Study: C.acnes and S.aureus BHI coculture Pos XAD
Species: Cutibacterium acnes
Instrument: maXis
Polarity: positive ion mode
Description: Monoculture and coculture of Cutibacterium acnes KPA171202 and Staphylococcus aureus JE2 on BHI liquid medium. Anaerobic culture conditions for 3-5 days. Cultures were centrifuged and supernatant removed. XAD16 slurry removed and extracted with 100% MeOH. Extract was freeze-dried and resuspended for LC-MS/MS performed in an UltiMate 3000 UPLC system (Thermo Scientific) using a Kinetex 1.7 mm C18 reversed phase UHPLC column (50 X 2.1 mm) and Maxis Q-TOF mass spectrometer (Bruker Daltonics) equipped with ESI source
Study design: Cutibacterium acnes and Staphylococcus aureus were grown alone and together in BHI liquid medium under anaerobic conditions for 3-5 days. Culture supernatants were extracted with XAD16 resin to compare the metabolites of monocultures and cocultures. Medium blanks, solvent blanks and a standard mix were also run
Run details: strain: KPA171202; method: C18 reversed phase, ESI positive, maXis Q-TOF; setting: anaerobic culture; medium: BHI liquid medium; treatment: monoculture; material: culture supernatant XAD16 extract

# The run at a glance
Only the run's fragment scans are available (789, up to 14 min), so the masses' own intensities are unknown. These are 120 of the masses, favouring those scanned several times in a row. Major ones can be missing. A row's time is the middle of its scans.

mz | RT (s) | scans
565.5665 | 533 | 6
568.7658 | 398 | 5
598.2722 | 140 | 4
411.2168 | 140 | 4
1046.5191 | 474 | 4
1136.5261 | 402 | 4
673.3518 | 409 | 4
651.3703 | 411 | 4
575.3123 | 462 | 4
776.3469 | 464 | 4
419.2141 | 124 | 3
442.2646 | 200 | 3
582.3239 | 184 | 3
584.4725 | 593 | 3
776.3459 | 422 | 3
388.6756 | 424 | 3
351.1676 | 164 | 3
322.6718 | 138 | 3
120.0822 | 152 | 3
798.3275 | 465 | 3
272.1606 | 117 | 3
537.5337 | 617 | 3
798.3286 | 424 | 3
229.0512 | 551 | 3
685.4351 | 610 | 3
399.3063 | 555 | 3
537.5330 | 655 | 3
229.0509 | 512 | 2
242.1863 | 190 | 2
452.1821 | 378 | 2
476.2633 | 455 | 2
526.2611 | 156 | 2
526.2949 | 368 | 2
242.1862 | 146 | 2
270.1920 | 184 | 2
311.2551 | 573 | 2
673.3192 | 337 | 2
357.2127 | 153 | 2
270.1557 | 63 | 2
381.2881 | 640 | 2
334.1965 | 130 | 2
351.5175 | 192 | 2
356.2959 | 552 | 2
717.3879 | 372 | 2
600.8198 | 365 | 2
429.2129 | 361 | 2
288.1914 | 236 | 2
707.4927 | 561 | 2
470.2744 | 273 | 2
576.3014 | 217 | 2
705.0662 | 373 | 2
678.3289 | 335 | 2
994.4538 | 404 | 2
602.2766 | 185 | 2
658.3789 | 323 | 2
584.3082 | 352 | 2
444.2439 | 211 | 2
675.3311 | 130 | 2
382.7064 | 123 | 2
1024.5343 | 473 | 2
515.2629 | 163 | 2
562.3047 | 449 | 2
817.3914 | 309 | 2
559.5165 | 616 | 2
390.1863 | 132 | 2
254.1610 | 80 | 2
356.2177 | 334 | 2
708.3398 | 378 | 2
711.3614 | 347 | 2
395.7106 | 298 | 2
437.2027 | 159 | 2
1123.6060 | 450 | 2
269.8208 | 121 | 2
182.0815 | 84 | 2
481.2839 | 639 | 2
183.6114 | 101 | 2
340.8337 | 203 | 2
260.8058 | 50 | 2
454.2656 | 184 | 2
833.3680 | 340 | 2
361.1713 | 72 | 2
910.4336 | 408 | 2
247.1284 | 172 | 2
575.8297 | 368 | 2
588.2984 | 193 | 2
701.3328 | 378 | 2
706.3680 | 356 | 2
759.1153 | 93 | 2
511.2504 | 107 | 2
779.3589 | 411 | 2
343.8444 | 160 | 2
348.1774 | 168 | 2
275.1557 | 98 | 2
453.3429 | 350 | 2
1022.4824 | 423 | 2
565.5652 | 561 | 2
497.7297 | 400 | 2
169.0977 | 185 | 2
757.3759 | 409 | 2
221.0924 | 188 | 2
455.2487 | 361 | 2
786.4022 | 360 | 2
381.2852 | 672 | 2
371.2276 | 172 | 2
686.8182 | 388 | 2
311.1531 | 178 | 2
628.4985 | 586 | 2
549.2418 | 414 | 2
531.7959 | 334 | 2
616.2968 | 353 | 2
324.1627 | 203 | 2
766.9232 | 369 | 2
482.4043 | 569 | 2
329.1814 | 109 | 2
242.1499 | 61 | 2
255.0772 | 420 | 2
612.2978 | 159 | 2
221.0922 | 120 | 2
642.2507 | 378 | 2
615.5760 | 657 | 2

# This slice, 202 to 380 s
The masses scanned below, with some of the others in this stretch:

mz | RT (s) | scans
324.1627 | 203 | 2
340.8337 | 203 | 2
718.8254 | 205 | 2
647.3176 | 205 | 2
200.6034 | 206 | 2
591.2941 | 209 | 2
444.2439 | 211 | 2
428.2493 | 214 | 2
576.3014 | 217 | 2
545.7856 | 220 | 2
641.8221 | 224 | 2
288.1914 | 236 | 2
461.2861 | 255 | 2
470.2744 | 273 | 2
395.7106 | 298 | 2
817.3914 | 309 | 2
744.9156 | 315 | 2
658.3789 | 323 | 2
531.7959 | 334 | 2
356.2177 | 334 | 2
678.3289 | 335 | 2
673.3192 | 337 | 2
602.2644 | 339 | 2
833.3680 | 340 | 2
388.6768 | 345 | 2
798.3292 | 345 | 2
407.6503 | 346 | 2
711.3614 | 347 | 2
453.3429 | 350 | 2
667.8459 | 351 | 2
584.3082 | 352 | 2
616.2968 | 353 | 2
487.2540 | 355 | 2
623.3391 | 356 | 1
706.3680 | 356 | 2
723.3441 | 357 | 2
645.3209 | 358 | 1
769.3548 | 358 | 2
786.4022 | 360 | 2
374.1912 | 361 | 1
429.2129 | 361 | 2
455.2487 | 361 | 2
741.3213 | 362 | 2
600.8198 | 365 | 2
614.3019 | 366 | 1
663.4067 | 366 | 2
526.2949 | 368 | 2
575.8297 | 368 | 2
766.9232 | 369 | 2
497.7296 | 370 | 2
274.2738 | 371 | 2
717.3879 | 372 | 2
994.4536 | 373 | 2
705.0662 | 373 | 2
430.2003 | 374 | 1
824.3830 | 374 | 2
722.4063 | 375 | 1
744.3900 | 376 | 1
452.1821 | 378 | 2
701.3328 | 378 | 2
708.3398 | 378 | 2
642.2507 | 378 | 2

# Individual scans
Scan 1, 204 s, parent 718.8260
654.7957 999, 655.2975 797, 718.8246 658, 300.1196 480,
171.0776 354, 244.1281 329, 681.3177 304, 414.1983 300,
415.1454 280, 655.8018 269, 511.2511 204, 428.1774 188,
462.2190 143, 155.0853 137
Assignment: Fragments with one fitting formula: 155.0853 C12H11+.

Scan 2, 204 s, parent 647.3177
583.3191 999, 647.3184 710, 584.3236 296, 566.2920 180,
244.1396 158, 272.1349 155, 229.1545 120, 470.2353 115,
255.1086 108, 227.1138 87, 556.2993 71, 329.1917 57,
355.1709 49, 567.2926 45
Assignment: Ion formula probably C26H47N8O9S+.
Peak formulas, by exact mass:
  647.3184 C26H47N8O9S+ (precursor)
  272.1349 C10H18N5O4+
  244.1396 C9H18N5O3+
  229.1545 C11H21N2O3+
  227.1138 C9H15N4O3+

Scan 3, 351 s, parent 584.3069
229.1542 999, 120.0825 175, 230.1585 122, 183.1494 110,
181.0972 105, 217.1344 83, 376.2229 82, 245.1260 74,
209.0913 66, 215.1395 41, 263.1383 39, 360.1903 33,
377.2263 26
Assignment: Ion C30H42N5O7+, likely [M+H]+ of C30H41N5O7; structure open. Likely class: Polypeptides.
Peak formulas, by exact mass:
  376.2229 C20H30N3O4+
  229.1542 C11H21N2O3+
  215.1395 C10H19N2O3+
  209.0913 C10H13N2O3+
  183.1494 C10H19N2O+
  181.0972 C9H13N2O2+

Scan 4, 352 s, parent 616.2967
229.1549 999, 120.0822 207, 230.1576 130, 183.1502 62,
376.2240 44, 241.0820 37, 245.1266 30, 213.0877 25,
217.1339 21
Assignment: Ion C30H42N5O9+, likely [M+H]+ of C30H41N5O9; structure open.
Peak formulas, by exact mass:
  229.1549 C11H21N2O3+
Ranked candidates for C30H41N5O9 [M+H]+:
  0.07 CCC(C)C(NC(=O)C1CCCN1C(=O)C(Cc1ccccc1)NC(=O)C(CCC(=O)O)NC(=O)C1CCC(=O)N1)C(=O)O (in silico)
  0.04 CC(C)CC(NC(=O)C1CCCN1C(=O)C(Cc1ccccc1)NC(=O)C(CCC(=O)O)NC(=O)C1CCC(=O)N1)C(=O)O (in silico)
  0.89 other

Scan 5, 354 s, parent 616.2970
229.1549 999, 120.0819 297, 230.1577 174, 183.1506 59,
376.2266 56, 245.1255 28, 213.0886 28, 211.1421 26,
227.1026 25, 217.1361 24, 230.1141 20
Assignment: Ion C30H42N5O9+, likely [M+H]+ of C30H41N5O9; structure open.
Peak formulas, by exact mass:
  376.2266 C25H30NO2+
  229.1549 C11H21N2O3+
Ranked candidates for C30H41N5O9 [M+H]+:
  0.07 CCC(C)C(NC(=O)C1CCCN1C(=O)C(Cc1ccccc1)NC(=O)C(CCC(=O)O)NC(=O)C1CCC(=O)N1)C(=O)O (in silico)
  0.04 CC(C)CC(NC(=O)C1CCCN1C(=O)C(Cc1ccccc1)NC(=O)C(CCC(=O)O)NC(=O)C1CCC(=O)N1)C(=O)O (in silico)
  0.89 other

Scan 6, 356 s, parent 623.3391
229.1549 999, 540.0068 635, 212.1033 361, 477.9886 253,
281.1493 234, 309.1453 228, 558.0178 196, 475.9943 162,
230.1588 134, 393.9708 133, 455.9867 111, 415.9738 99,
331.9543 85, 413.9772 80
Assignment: Ion C29H47N6O9+, likely [M+H]+ of C29H46N6O9; structure open. Another ion of the same compound would help confirm this.
Peak formulas, by exact mass:
  229.1549 C11H21N2O3+
  212.1033 C9H14N3O3+

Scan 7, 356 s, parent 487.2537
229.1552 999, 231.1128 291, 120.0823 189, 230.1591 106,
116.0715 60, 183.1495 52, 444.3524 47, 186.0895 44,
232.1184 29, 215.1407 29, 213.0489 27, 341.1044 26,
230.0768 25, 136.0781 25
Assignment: Ion C25H35N4O6+, likely [M+H]+ of C25H34N4O6; structure open.
Peak formulas, by exact mass:
  231.1128 C13H15N2O2+
  229.1552 C11H21N2O3+
  183.1495 C10H19N2O+
Ranked candidates for C25H34N4O6 [M+H]+:
  0.08 CC(C)CC(NC(=O)C1CCCN1C(=O)C(Cc1ccccc1)NC(=O)C1CCC(=O)N1)C(=O)O (in silico)
  0.08 CCC(C)C(NC(=O)C1CCCN1C(=O)C(Cc1ccccc1)NC(=O)C1CCC(=O)N1)C(=O)O (in silico)
  0.84 other

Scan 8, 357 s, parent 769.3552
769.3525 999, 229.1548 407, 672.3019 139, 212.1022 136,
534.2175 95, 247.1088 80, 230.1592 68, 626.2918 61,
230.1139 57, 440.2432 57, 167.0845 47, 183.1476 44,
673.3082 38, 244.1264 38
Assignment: Ion C39H50N6NaO9+, likely [M+Na]+ of C39H50N6O9; structure open. Another ion of the same compound would help confirm this.
Peak formulas, by exact mass:
  769.3525 C39H50N6NaO9+ (precursor)
  247.1088 C16H16NaO+
  244.1264 C8H19N3NaO4+
  212.1022 C9H14N3O3+
  183.1476 C10H19N2O+
  167.0845 C13H11+

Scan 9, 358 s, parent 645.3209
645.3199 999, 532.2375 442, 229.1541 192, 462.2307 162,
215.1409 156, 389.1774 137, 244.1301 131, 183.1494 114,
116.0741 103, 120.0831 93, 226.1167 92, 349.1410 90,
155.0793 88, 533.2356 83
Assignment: Comes out with scan 6, and the two masses fit one molecule, C29H46N6O9, as [M+H]+ there and [M+Na]+ here. That would make the ion C29H46N6NaO9+.
Peak formulas, by exact mass:
  244.1301 C13H19NNaO2+
  183.1494 C10H19N2O+
  155.0793 C5H12N2NaO2+

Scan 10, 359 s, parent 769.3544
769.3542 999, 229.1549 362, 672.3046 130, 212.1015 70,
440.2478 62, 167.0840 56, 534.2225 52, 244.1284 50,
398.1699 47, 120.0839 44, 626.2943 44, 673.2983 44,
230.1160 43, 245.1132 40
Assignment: Ion formula probably C39H50N6NaO9+. Another ion of the same compound would help confirm this.
Peak formulas, by exact mass:
  769.3542 C39H50N6NaO9+ (precursor)
  230.1160 C14H16NO2+
  212.1015 C9H14N3O3+
  167.0840 C13H11+

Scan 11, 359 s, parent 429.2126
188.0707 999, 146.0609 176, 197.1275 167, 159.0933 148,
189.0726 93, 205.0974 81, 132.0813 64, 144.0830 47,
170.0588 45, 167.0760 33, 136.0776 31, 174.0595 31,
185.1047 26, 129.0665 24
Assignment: Ion C22H29N4O5+, likely [M+H]+ of C22H28N4O5; structure open.
Peak formulas, by exact mass:
  205.0974 C11H13N2O2+
  197.1275 C10H17N2O2+
  188.0707 C11H10NO2+
  170.0588 C11H8NO+
  132.0813 C9H10N+

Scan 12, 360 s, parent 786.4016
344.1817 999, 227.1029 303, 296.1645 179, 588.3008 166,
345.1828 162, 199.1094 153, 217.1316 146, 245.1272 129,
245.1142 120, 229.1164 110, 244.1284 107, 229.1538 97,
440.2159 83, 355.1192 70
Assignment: Ion C38H56N7O11+, likely [M+H]+ of C38H55N7O11; structure open.
Peak formulas, by exact mass:
  588.3008 C29H42N5O8+
  440.2159 C24H30N3O5+
  296.1645 C19H22NO2+
  245.1272 C14H17N2O2+
  245.1142 C11H13N6O+
  229.1538 C11H21N2O3+
  199.1094 C12H13N3+•

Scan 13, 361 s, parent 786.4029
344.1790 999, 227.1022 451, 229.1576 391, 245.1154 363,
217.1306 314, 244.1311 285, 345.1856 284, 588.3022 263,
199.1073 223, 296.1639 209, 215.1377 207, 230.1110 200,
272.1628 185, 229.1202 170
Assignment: Ion C38H56N7O11+, likely [M+H]+ of C38H55N7O11; structure open. A better scan would help confirm this.
Peak formulas, by exact mass:
  296.1639 C19H22NO2+
  272.1628 C17H22NO2+
  245.1154 C15H17O3+
  230.1110 C7H14N6O3+•
  229.1576 C16H21O+
  215.1377 C10H19N2O3+
  199.1073 C9H15N2O3+

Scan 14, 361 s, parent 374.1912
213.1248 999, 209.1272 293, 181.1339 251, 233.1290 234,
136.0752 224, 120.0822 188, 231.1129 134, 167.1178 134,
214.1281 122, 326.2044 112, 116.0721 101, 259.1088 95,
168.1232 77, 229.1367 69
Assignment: Fragments with one fitting formula: 168.1232 C7H14N5+, 167.1178 C9H15N2O+. Formula candidates: C16H28N3O7+, score 0.09.

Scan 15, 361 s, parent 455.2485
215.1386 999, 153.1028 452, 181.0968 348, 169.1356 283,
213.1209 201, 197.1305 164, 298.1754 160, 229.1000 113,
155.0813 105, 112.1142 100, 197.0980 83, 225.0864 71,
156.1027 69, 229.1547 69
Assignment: Ion formula probably C21H35N4O7+.
Peak formulas, by exact mass:
  298.1754 C14H24N3O4+
  229.1547 C11H21N2O3+
  229.1000 C18H13+
  225.0864 C10H13N2O4+
  215.1386 C10H19N2O3+
  197.1305 C15H17+
  181.0968 C9H13N2O2+
  155.0813 C7H11N2O2+
  153.1028 C8H13N2O+

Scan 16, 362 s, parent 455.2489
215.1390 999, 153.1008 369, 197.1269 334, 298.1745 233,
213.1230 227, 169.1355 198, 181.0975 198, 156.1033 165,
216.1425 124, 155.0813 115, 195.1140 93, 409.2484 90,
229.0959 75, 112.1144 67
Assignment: Ion formula probably C21H35N4O7+.
Peak formulas, by exact mass:
  298.1745 C14H24N3O4+
  229.0959 C13H13N2O2+
  215.1390 C10H19N2O3+
  213.1230 C10H17N2O3+
  197.1269 C10H17N2O2+
  181.0975 C9H13N2O2+
  155.0813 C7H11N2O2+
  153.1008 C8H13N2O+

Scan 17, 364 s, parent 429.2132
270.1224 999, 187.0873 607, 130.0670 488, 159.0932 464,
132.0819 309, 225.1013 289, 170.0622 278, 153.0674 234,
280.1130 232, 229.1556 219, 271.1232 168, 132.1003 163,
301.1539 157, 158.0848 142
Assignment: Ion C22H29N4O5+, likely [M+H]+ of C22H28N4O5; structure open.

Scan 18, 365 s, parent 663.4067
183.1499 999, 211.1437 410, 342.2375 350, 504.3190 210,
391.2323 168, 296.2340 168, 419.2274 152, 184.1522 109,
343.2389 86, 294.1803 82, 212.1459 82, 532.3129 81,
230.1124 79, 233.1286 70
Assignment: Ion C33H55N6O8+, likely [M+H]+ of C33H54N6O8; structure open. Likely class: Polypeptides.
Peak formulas, by exact mass:
  419.2274 C21H31N4O5+
  342.2375 C17H32N3O4+
  294.1803 C15H24N3O3+
  233.1286 C13H17N2O2+
  230.1124 C9H16N3O4+
  211.1437 C11H19N2O2+

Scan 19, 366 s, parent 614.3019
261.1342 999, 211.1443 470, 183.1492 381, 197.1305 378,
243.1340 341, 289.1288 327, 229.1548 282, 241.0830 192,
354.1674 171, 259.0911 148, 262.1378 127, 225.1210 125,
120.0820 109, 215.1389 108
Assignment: Ion formula probably C27H44N5O11+. A better scan would help confirm this.
Peak formulas, by exact mass:
  354.1674 C18H26O7+•
  261.1342 C13H17N4O2+
  259.0911 C10H15N2O6+
  243.1340 C11H19N2O4+
  241.0830 C13H11N3O2+•
  229.1548 C11H21N2O3+
  215.1389 C10H19N2O3+
  211.1443 C11H19N2O2+
  183.1492 C10H19N2O+

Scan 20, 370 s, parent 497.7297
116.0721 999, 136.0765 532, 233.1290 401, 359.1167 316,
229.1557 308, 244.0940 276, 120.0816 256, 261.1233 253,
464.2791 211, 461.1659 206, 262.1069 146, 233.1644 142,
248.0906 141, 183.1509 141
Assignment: No confident match or formula.

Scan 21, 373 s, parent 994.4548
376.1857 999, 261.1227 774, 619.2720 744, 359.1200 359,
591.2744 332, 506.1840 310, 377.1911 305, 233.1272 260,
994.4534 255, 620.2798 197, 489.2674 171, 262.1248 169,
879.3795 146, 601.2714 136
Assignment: Ion formula probably C47H64N9O15+.
Peak formulas, by exact mass:
  994.4534 C47H64N9O15+ (precursor)
  879.3795 C43H55N6O14+
  261.1227 C14H17N2O3+
  233.1272 C13H17N2O2+

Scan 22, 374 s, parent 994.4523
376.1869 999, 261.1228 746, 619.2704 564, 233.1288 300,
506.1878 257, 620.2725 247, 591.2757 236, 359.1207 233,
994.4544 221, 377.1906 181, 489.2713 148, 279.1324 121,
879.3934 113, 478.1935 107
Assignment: Ion formula probably C47H64N9O15+.
Peak formulas, by exact mass:
  994.4544 C47H64N9O15+ (precursor)
  279.1324 C14H19N2O4+
  261.1228 C14H17N2O3+
  233.1288 C13H17N2O2+

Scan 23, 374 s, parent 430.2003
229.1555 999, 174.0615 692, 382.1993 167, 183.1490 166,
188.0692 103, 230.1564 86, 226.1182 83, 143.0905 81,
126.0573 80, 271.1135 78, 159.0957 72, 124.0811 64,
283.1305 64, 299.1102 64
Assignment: Ion C19H32N3O6S+, likely [M+H]+ of C19H31N3O6S; structure open. Likely class: Carboxylic acids and derivatives. A better scan would help confirm this.
Peak formulas, by exact mass:
  271.1135 C17H19OS+
  229.1555 C14H19N3+•
  226.1182 C10H16N3O3+
  188.0692 C11H10NO2+
  183.1490 C10H19N2O+

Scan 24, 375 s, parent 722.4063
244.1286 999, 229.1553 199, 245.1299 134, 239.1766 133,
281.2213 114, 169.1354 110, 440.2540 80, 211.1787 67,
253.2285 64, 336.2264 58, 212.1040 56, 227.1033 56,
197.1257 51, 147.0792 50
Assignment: Ion C34H56N7O10+, likely [M+H]+ of C34H55N7O10; structure open.
Peak formulas, by exact mass:
  440.2540 C25H34N3O4+
  336.2264 C18H30N3O3+
  281.2213 C16H29N2O2+
  229.1553 C11H21N2O3+
  147.0792 C10H11O+

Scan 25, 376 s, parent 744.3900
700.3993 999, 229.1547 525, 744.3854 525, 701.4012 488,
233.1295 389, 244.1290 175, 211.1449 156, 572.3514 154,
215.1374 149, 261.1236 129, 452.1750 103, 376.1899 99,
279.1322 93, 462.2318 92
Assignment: Comes out with scan 24, and together they fit one molecule, C34H55N7O10, as [M+H]+ there and [M+Na]+ here. So this ion is probably C34H55N7NaO10+.
Peak formulas, by exact mass:
  744.3854 C34H55N7NaO10+ (precursor)
  700.3993 C33H55N7NaO8+ loss of CO2
  215.1374 C10H19N2O3+

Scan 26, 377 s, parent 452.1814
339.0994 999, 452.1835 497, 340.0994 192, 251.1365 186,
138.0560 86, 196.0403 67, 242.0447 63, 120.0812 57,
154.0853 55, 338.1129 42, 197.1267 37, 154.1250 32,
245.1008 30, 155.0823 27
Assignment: Appears at about the same time as scan 23, and together they fit one molecule, C19H31N3O6S, as [M+H]+ there and [M+Na]+ here. So this ion is probably C19H31N3NaO6S+.
Peak formulas, by exact mass:
  452.1835 C19H31N3NaO6S+ (precursor)
  338.1129 C13H21N3NaO4S+
  251.1365 C11H20N2NaO3+
  196.0403 C7H11NNaO2S+
  154.0853 C8H12NO2+
  120.0812 C8H10N+

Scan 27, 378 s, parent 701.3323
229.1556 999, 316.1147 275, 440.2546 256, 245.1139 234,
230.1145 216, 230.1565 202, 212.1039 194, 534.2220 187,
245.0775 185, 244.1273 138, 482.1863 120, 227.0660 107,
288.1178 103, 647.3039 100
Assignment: Formula candidates: C37H48F3N4O4S+, score 0.37.

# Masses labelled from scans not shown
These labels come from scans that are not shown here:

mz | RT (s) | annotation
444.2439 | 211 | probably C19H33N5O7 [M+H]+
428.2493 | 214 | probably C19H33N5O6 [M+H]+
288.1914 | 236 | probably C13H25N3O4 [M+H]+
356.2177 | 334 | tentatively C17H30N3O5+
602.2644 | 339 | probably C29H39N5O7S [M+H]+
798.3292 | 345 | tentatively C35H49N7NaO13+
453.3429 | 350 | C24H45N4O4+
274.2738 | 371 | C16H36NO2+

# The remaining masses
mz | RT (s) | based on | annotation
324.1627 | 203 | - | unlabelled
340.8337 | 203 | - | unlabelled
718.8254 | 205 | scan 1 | unlabelled
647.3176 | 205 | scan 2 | tentatively C26H47N8O9S+
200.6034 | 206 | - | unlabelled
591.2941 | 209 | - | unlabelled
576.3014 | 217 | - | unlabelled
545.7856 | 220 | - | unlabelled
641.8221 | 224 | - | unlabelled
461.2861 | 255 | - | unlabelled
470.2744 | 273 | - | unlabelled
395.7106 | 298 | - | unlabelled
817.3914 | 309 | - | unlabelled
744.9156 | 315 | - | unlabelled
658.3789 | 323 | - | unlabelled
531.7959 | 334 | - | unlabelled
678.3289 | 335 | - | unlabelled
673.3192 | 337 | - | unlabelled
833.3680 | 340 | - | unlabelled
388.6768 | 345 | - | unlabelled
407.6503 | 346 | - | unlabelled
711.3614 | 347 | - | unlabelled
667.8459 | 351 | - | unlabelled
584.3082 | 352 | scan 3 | probably C30H41N5O7 [M+H]+
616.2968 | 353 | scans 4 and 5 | probably C30H41N5O9 [M+H]+
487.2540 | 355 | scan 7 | probably C25H34N4O6 [M+H]+
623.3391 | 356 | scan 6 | probably C29H46N6O9 [M+H]+
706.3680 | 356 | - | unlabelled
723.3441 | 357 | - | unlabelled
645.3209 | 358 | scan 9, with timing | probably [M+Na]+ of the molecule that gives 623.3391 (C29H46N6O9)
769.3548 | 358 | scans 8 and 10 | probably C39H50N6O9 [M+Na]+
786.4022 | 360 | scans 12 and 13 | probably C38H55N7O11 [M+H]+
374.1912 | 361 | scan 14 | unlabelled
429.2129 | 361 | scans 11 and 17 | probably C22H28N4O5 [M+H]+
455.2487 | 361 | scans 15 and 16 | tentatively C21H35N4O7+
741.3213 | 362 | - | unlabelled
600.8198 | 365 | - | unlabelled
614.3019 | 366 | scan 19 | tentatively C27H44N5O11+
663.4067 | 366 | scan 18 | probably C33H54N6O8 [M+H]+
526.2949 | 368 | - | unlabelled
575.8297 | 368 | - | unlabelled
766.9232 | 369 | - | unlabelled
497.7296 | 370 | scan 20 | unlabelled
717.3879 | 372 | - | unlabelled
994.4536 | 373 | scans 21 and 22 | tentatively C47H64N9O15+
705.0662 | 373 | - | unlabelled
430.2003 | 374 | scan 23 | probably C19H31N3O6S [M+H]+
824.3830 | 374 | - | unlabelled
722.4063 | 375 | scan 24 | probably C34H55N7O10 [M+H]+
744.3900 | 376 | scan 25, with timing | probably [M+Na]+ of the molecule that gives 722.4063 (C34H55N7O10)
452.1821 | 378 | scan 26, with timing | probably [M+Na]+ of the molecule that gives 430.2003 (C19H31N3O6S)
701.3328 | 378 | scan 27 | unlabelled
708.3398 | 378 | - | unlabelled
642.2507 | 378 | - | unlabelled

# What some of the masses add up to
- At 356 s, 2 masses probably come from one molecule, C29H46N6O9: 623.3391 [M+H]+ and 645.3209 [M+Na]+.
- At 374 s, 2 masses probably come from one molecule, C19H31N3O6S: 430.2003 [M+H]+ and 452.1821 [M+Na]+.
- At 375 s, 2 masses probably come from one molecule, C34H55N7O10: 722.4063 [M+H]+ and 744.3900 [M+Na]+.